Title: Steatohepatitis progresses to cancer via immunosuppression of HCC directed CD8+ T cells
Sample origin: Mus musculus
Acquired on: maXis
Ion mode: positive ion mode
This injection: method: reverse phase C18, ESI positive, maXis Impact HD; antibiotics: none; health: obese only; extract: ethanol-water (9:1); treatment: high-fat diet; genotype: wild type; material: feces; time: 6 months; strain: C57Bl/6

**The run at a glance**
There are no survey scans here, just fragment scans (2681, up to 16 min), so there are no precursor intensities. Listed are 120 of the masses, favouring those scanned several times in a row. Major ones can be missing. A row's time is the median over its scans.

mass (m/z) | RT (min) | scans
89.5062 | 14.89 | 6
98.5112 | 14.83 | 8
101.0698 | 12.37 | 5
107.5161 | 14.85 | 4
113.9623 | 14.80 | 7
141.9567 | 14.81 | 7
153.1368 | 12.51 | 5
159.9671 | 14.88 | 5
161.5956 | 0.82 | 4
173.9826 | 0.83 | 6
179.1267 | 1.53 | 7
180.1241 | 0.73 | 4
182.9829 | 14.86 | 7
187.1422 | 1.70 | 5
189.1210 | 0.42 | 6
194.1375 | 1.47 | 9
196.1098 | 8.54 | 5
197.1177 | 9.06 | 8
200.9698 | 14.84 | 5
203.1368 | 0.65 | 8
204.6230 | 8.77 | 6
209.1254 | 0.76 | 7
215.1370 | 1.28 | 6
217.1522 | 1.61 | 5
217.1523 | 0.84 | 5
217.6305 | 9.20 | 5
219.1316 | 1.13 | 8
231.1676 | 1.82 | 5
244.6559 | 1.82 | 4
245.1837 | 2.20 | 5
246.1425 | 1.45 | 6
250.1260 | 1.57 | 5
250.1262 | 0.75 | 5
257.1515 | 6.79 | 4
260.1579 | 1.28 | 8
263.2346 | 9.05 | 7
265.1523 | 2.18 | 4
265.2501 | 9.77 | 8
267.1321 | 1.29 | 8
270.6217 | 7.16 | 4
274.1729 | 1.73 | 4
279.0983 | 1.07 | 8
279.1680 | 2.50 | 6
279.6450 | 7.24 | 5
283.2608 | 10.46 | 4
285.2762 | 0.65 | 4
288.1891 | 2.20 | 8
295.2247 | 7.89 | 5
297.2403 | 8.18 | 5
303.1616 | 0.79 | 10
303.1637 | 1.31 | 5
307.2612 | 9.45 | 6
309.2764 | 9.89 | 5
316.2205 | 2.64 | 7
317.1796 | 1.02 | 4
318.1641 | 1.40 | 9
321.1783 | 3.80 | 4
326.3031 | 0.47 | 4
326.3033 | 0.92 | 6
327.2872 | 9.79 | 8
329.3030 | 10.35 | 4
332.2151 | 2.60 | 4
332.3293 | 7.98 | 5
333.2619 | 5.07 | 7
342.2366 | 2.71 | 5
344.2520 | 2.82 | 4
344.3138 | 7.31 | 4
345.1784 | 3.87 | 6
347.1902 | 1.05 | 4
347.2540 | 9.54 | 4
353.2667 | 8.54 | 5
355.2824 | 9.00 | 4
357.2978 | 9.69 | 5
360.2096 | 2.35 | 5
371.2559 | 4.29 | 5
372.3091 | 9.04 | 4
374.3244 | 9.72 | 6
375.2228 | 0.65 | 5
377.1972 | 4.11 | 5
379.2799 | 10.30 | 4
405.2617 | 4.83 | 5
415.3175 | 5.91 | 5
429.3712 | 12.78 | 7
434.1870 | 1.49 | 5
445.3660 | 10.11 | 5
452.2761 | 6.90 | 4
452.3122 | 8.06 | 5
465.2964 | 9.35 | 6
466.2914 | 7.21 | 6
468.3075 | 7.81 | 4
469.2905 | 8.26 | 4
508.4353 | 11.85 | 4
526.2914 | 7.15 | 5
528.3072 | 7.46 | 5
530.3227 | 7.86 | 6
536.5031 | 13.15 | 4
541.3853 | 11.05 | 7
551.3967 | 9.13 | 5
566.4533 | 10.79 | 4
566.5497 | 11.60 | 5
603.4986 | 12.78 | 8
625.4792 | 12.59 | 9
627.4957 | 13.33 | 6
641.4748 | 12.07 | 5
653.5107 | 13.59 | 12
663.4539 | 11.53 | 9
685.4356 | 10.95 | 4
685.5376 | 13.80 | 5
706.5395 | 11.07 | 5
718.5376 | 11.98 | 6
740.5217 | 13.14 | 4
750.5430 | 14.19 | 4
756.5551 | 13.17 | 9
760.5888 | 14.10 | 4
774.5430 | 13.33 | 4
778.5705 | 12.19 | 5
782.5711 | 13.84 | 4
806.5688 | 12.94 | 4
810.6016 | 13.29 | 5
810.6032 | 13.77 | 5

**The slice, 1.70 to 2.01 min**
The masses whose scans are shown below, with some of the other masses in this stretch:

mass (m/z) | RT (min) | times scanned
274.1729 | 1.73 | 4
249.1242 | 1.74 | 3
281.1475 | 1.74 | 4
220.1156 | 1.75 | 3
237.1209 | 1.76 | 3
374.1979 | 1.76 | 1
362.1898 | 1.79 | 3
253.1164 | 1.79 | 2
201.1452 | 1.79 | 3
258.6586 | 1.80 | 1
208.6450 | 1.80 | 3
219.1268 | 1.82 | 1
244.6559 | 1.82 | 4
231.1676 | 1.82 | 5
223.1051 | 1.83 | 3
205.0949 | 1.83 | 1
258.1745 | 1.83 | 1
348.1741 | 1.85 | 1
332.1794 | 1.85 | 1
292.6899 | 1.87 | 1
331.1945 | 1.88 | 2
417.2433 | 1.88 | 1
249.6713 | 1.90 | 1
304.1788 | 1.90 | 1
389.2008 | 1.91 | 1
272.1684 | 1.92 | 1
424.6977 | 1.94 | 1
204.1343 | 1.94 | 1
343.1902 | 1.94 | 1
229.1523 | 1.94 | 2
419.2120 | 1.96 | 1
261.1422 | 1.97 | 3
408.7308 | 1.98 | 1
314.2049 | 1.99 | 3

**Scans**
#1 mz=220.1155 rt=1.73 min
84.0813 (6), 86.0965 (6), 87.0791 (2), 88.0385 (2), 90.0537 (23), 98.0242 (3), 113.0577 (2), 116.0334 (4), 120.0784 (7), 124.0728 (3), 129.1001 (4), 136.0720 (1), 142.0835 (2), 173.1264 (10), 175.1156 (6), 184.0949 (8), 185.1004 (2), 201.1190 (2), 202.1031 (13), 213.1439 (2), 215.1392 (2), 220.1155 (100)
[M+H]+ of C9H17NO5; best candidate, uncertain: pantothenic acid, CC(C)(CO)C(O)C(=O)NCCC(=O)O. (p = 0.56).
Structure candidates for C9H17NO5 [M+H]+, most likely first:
- pantothenic acid, CC(C)(CO)C(O)C(=O)NCCC(=O)O 0.56
- something else 0.44
Peak formulas, by exact mass:
- 84.0813: C5H10N+
- 86.0965: C5H12N+
- 87.0791: C5H11O+
- 88.0385: C3H6NO2+
- 90.0537: C3H8NO2+
- 98.0242: C4H4NO2+
- 113.0577: C6H9O2+
- 116.0334: C4H6NO3+
- 120.0784: C8H10N+
- 142.0835: C7H12NO2+ (C2H6O3 lost)
- 184.0949: C9H14NO3+ (2 H2O lost)
- 220.1155: C9H18NO5+ (precursor)

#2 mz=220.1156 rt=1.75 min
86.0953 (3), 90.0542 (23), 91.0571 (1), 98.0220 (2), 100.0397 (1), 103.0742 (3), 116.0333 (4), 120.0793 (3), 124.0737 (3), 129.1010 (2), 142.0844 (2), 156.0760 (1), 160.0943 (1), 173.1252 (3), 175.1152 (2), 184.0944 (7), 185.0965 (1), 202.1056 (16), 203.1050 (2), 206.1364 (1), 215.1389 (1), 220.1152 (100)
Likely pantothenic acid, CC(C)(CO)C(O)C(=O)NCCC(=O)O (C9H17NO5, [M+H]+). (p = 0.90). Likely class: Organooxygen compounds.
Structure candidates for C9H17NO5 [M+H]+, most likely first:
- pantothenic acid, CC(C)(CO)C(O)C(=O)NCCC(=O)O 0.90
- something else 0.10
Peak formulas, by exact mass:
- 86.0953: C5H12N+
- 90.0542: C3H8NO2+
- 98.0220: C4H4NO2+
- 103.0742: C5H11O2+
- 116.0333: C4H6NO3+
- 120.0793: C8H10N+
- 124.0737: C7H10NO+
- 142.0844: C7H12NO2+ (C2H6O3 lost)
- 160.0943: C7H14NO3+ (C2H4O2 lost)
- 184.0944: C9H14NO3+ (2 H2O lost)
- 202.1056: C9H16NO4+ (H2O lost)
- 220.1152: C9H18NO5+ (precursor)

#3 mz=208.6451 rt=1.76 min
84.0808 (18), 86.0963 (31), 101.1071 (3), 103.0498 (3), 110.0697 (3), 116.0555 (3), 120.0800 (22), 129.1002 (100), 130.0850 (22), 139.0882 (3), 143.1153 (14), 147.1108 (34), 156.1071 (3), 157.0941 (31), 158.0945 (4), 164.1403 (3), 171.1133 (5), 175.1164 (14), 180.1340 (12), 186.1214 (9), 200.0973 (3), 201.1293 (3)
Formula: undetermined. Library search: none.

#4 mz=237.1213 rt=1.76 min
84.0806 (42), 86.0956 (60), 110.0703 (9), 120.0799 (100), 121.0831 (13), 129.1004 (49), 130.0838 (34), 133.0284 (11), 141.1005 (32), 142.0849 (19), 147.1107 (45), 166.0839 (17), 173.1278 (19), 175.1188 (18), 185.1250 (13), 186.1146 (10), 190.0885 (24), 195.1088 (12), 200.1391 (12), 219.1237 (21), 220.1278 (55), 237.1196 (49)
Ion C12H17N2O3+, likely [M+H]+ of C12H16N2O3; structure open. A better scan would help confirm this. (p = 0.92).
Peak formulas, by exact mass:
- 84.0806: C5H10N+
- 86.0956: C5H12N+
- 120.0799: C8H10N+
- 129.1004: C6H13N2O+
- 130.0838: C6H12NO2+
- 133.0284: C8H5O2+
- 141.1005: C7H13N2O+ (C5H4O2 lost)
- 142.0849: C7H12NO2+ (C5H5NO lost)
- 166.0839: C9H12NO2+ (C3H5NO lost)

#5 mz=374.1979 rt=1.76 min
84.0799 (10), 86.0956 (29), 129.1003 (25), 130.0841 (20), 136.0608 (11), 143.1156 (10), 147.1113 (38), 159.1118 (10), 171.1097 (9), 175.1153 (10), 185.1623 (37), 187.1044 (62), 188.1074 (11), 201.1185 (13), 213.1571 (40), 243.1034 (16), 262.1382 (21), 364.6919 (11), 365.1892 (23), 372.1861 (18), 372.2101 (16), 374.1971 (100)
Fragments with one fitting formula: 86.0956 C5H12N+, 84.0799 C5H10N+. Formula: undetermined. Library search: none.

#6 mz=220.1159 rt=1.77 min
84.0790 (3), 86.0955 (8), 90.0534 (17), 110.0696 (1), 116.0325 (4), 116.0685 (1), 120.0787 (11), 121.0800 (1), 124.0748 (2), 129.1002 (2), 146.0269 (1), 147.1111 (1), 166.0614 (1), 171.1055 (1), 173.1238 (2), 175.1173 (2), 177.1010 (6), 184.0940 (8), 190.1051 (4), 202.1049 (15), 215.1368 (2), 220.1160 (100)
Likely pantothenic acid, CC(C)(CO)C(O)C(=O)NCCC(=O)O (C9H17NO5, [M+H]+). (p = 0.80).
Structure candidates for C9H17NO5 [M+H]+, most likely first:
- pantothenic acid, CC(C)(CO)C(O)C(=O)NCCC(=O)O 0.80
- CC(C)(CO)C(O)C(=O)OCCC(N)=O 0.05
- something else 0.15
Peak formulas, by exact mass:
- 84.0790: C5H10N+
- 86.0955: C5H12N+
- 90.0534: C3H8NO2+
- 116.0325: C4H6NO3+
- 116.0685: C5H10NO2+
- 120.0787: C8H10N+
- 124.0748: C7H10NO+
- 184.0940: C9H14NO3+ (2 H2O lost)
- 190.1051: C8H16NO4+ (CH2O lost)
- 202.1049: C9H16NO4+ (H2O lost)
- 220.1160: C9H18NO5+ (precursor)

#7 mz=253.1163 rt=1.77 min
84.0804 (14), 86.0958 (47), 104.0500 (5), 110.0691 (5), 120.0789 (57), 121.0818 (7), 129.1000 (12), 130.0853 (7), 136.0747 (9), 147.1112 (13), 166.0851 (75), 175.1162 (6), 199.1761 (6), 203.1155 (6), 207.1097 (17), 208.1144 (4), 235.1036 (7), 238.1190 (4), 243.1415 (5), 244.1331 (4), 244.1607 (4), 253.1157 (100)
Likely Ser-phe, NC(CO)C(=O)NC(Cc1ccccc1)C(=O)O or a close isomer (C12H16N2O4, [M+H]+). (p = 0.73).
Peak formulas, by exact mass:
- 84.0804: C5H10N+
- 86.0958: C5H12N+
- 104.0500: C7H6N+
- 120.0789: C8H10N+
- 129.1000: C6H13N2O+
- 130.0853: C6H12NO2+
- 136.0747: C8H10NO+
- 166.0851: C9H12NO2+ (C3H5NO2 lost)
- 207.1097: C11H15N2O2+ (CH2O2 lost)
- 235.1036: C12H15N2O3+ (H2O lost)
- 253.1157: C12H17N2O4+ (precursor)

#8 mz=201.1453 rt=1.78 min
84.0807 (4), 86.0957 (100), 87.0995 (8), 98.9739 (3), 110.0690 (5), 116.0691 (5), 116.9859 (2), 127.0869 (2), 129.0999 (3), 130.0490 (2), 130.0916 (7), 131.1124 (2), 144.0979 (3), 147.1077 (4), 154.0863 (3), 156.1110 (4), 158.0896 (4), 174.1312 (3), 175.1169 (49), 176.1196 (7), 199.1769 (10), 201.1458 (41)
Formula: undetermined. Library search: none.

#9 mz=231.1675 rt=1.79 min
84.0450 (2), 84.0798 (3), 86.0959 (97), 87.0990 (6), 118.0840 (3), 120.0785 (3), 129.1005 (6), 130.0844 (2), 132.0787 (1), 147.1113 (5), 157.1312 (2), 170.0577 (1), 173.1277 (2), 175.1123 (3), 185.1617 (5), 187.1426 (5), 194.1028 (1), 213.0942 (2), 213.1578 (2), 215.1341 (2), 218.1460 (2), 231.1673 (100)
Ion C11H23N2O3+, likely [M+H]+ of C11H22N2O3; structure open. (p = 0.99).
Structure candidates for C11H22N2O3 [M+H]+, most likely first:
- CCCCNCC(=O)NC(C(=O)O)C(C)C 0.06
- Leucylvaline, CC(C)CC(N)C(=O)NC(C(=O)O)C(C)C 0.04
- something else 0.90
Peak formulas, by exact mass:
- 86.0959: C5H12N+
- 129.1005: C6H13N2O+
- 147.1113: C6H15N2O2+ (C5H8O lost)
- 185.1617: C10H21N2O+ (CH2O2 lost)
- 187.1426: C9H19N2O2+ (C2H4O lost)
- 231.1673: C11H23N2O3+ (precursor)

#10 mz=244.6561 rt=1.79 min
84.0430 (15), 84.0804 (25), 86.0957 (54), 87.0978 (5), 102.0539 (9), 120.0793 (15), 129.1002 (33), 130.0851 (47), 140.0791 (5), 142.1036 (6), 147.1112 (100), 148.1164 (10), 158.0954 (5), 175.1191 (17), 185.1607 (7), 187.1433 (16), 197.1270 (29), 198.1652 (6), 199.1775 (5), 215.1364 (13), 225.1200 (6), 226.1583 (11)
Formula: undetermined. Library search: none.

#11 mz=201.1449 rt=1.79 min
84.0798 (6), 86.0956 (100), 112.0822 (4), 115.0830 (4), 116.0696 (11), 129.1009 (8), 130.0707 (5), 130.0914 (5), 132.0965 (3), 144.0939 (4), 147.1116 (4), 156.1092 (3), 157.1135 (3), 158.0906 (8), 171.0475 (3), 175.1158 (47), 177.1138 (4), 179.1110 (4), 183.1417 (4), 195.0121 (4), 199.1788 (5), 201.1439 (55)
Formula: undetermined. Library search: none.

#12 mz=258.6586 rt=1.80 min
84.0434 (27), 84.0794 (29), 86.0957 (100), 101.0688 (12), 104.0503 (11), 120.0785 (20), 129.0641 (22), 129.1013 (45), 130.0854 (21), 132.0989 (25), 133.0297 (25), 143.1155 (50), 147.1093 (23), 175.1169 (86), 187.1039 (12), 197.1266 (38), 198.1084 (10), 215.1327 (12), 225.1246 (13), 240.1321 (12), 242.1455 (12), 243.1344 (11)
Formula: undetermined. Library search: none.

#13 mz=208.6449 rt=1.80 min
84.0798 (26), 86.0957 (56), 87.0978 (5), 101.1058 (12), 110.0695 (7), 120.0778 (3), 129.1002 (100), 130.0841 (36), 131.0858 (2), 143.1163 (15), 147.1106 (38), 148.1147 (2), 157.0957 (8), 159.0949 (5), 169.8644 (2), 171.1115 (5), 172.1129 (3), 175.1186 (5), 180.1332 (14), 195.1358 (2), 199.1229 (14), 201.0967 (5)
Formula: undetermined. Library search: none.

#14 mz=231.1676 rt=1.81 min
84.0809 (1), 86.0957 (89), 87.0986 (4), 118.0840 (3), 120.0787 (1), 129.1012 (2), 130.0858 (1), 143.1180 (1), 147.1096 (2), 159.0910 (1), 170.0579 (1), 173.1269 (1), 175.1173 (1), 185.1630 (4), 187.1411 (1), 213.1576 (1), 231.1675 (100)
Tentatively H-Ile-Val-OH, CCC(C)C(N)C(=O)NC(C(=O)O)C(C)C or a related isomer (C11H22N2O3, [M+H]+). (p = 0.51).
Peak formulas, by exact mass:
- 86.0957: C5H12N+
- 185.1630: C10H21N2O+ (CH2O2 lost)
- 231.1675: C11H23N2O3+ (precursor)

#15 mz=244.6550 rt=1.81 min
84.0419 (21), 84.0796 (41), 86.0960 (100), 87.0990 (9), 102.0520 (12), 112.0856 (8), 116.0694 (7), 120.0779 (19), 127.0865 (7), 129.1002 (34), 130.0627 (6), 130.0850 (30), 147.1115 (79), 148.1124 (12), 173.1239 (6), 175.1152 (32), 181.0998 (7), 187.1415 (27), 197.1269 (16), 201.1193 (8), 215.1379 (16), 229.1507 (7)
Formula: undetermined. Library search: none.

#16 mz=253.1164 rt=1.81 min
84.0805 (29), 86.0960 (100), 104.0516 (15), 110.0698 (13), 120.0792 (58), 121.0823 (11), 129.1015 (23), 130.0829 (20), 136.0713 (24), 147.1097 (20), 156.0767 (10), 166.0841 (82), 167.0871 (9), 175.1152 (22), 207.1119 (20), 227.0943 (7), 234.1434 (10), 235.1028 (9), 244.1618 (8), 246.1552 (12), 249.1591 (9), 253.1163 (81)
Likely Ser-phe, NC(CO)C(=O)NC(Cc1ccccc1)C(=O)O or a close isomer (C12H16N2O4, [M+H]+). (p = 0.72).
Peak formulas, by exact mass:
- 84.0805: C5H10N+
- 86.0960: C5H12N+
- 120.0792: C8H10N+
- 129.1015: C6H13N2O+
- 166.0841: C9H12NO2+ (C3H5NO2 lost)
- 207.1119: C11H15N2O2+ (CH2O2 lost)
- 253.1163: C12H17N2O4+ (precursor)

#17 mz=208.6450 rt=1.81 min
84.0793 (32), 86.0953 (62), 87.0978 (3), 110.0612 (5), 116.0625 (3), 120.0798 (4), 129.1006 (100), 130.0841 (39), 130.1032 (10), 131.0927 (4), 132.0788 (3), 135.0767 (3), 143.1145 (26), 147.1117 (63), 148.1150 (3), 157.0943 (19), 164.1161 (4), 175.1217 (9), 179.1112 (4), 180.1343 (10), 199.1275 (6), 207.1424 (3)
Formula: undetermined. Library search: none.

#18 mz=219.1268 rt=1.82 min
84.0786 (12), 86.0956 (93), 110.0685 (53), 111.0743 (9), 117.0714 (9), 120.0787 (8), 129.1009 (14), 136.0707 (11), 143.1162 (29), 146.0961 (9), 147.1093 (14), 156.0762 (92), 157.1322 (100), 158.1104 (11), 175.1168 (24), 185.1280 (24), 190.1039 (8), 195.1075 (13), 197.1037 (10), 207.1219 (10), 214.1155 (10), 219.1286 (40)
Possibly a dimer of the ion at 110.0685. Fragments with one fitting formula: 86.0956 C5H12N+, 84.0786 C5H10N+. Formula: undetermined. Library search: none.

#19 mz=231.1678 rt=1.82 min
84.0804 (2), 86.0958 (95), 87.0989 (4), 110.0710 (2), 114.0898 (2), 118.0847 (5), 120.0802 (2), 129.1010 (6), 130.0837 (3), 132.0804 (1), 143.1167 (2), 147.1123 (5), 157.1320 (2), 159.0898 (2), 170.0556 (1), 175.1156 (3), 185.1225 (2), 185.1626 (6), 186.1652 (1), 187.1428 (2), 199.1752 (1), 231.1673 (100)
Ion C11H23N2O3+, likely [M+H]+ of C11H22N2O3; structure open. (p = 0.99).
Structure candidates for C11H22N2O3 [M+H]+, most likely first:
- CCCCNCC(=O)NC(C(=O)O)C(C)C 0.06
- Leucylvaline, CC(C)CC(N)C(=O)NC(C(=O)O)C(C)C 0.04
- something else 0.90
Peak formulas, by exact mass:
- 86.0958: C5H12N+
- 118.0847: C5H12NO2+
- 129.1010: C6H13N2O+
- 147.1123: C6H15N2O2+ (C5H8O lost)
- 185.1626: C10H21N2O+ (CH2O2 lost)
- 231.1673: C11H23N2O3+ (precursor)

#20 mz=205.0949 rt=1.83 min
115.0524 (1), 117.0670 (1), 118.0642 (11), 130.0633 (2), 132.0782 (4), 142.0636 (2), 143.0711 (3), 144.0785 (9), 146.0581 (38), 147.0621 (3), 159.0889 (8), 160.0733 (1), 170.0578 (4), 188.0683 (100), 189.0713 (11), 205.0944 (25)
Likely Tryptophan, NC(Cc1c[nH]c2ccccc12)C(=O)O (C11H12N2O2, [M+H]+). (p = 0.84).
Structure candidates for C11H12N2O2 [M+H]+, most likely first:
- Tryptophan, NC(Cc1c[nH]c2ccccc12)C(=O)O 0.84
- something else 0.16
Peak formulas, by exact mass:
- 118.0642: C8H8N+ (C3H5NO2 lost)
- 132.0782: C9H10N+ (C2H3NO2 lost)
- 144.0785: C10H10N+ (CH3NO2 lost)
- 146.0581: C9H8NO+ (C2H5NO lost)
- 159.0889: C10H11N2+ tryptophan immonium
- 170.0578: C11H8NO+ (H2O + NH3 lost)
- 188.0683: C11H10NO2+ (NH3 lost)
- 205.0944: C11H13N2O2+ (precursor)

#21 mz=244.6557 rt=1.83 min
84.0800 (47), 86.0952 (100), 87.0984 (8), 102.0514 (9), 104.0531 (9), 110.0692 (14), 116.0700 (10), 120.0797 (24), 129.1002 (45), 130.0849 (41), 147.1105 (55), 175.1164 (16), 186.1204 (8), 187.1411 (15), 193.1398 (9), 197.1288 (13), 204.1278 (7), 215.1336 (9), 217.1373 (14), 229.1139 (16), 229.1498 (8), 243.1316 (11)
Formula: undetermined. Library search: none.

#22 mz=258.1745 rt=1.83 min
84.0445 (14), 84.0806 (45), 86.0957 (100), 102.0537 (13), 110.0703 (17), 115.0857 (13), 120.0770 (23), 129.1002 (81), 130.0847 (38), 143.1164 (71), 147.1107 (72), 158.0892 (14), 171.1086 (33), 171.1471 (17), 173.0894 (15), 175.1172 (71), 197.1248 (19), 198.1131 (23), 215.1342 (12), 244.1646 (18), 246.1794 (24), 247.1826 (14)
Fragments with one fitting formula: 86.0957 C5H12N+, 84.0806 C5H10N+. Formula: undetermined. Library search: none.

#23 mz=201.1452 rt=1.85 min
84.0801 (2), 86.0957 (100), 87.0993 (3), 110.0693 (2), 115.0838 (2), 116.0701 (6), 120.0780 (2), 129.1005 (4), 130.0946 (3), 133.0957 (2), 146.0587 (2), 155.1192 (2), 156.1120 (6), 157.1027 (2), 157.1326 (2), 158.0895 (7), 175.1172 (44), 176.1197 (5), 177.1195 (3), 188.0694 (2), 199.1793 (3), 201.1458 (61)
Formula: undetermined. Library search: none.

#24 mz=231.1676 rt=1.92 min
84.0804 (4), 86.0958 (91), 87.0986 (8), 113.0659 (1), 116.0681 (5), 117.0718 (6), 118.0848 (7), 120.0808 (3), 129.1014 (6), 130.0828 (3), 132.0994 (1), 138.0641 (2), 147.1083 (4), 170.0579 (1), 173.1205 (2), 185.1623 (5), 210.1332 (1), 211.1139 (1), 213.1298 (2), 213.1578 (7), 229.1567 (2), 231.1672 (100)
Ion C11H23N2O3+, likely [M+H]+ of C11H22N2O3; structure open. (p = 0.97).
Peak formulas, by exact mass:
- 84.0804: C5H10N+
- 86.0958: C5H12N+
- 116.0681: C5H10NO2+
- 118.0848: C5H12NO2+
- 129.1014: C6H13N2O+
- 185.1623: C10H21N2O+ (CH2O2 lost)
- 213.1578: C11H21N2O2+ (H2O lost)
- 231.1672: C11H23N2O3+ (precursor)

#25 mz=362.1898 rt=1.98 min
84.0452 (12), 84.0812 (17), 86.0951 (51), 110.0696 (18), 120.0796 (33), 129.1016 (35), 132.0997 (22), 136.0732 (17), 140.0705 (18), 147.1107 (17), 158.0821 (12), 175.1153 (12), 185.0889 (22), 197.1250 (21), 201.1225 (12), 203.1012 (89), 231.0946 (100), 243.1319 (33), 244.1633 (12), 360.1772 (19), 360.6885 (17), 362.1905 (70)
Ion C15H28N3O7+, likely [M+H]+ of C15H27N3O7; structure open. (p = 0.85).
Peak formulas, by exact mass:
- 84.0452: C4H6NO+
- 84.0812: C5H10N+
- 86.0951: C5H12N+
- 110.0696: C5H8N3+
- 120.0796: C8H10N+
- 129.1016: C6H13N2O+
- 132.0997: C6H14NO2+
- 136.0732: C8H10NO+
- 140.0705: C7H10NO2+
- 147.1107: C6H15N2O2+
- 185.0889: C8H13N2O3+
- 197.1250: C10H17N2O2+
- 201.1225: C9H17N2O3+
- 203.1012: C8H15N2O4+
- 231.0946: C9H15N2O5+
- 243.1319: C11H19N2O4+
- 244.1633: C11H22N3O3+
- 362.1905: C15H28N3O7+ (precursor)

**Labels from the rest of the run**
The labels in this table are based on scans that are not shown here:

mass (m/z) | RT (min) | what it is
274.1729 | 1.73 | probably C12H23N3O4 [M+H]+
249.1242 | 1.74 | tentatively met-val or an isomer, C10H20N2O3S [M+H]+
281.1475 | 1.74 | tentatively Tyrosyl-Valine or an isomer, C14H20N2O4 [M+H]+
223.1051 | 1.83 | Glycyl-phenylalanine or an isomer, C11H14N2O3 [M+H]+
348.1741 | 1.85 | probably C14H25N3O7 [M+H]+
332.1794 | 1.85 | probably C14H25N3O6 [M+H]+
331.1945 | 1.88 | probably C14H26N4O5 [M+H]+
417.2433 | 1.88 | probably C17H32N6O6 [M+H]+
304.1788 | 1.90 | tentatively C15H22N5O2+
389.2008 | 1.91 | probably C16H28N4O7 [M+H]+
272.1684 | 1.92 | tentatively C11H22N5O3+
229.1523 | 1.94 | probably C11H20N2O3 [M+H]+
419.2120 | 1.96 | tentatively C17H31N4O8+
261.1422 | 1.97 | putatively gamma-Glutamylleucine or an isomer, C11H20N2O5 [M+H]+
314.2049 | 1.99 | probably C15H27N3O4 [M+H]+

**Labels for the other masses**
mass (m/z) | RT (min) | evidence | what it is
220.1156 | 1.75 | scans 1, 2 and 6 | likely pantothenic acid, C9H17NO5 [M+H]+
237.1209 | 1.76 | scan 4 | probably C12H16N2O3 [M+H]+
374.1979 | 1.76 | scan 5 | unknown
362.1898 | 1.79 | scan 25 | probably C15H27N3O7 [M+H]+
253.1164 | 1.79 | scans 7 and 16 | likely Ser-phe or an isomer, C12H16N2O4 [M+H]+
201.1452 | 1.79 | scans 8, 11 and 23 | unknown
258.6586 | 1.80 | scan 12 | unknown
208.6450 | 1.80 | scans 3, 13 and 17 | unknown
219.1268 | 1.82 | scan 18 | unknown
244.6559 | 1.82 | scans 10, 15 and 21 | unknown
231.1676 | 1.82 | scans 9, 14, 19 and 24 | tentatively H-Ile-Val-OH or an isomer, C11H22N2O3 [M+H]+
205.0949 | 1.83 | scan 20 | likely Tryptophan, C11H12N2O2 [M+H]+
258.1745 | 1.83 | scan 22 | unknown
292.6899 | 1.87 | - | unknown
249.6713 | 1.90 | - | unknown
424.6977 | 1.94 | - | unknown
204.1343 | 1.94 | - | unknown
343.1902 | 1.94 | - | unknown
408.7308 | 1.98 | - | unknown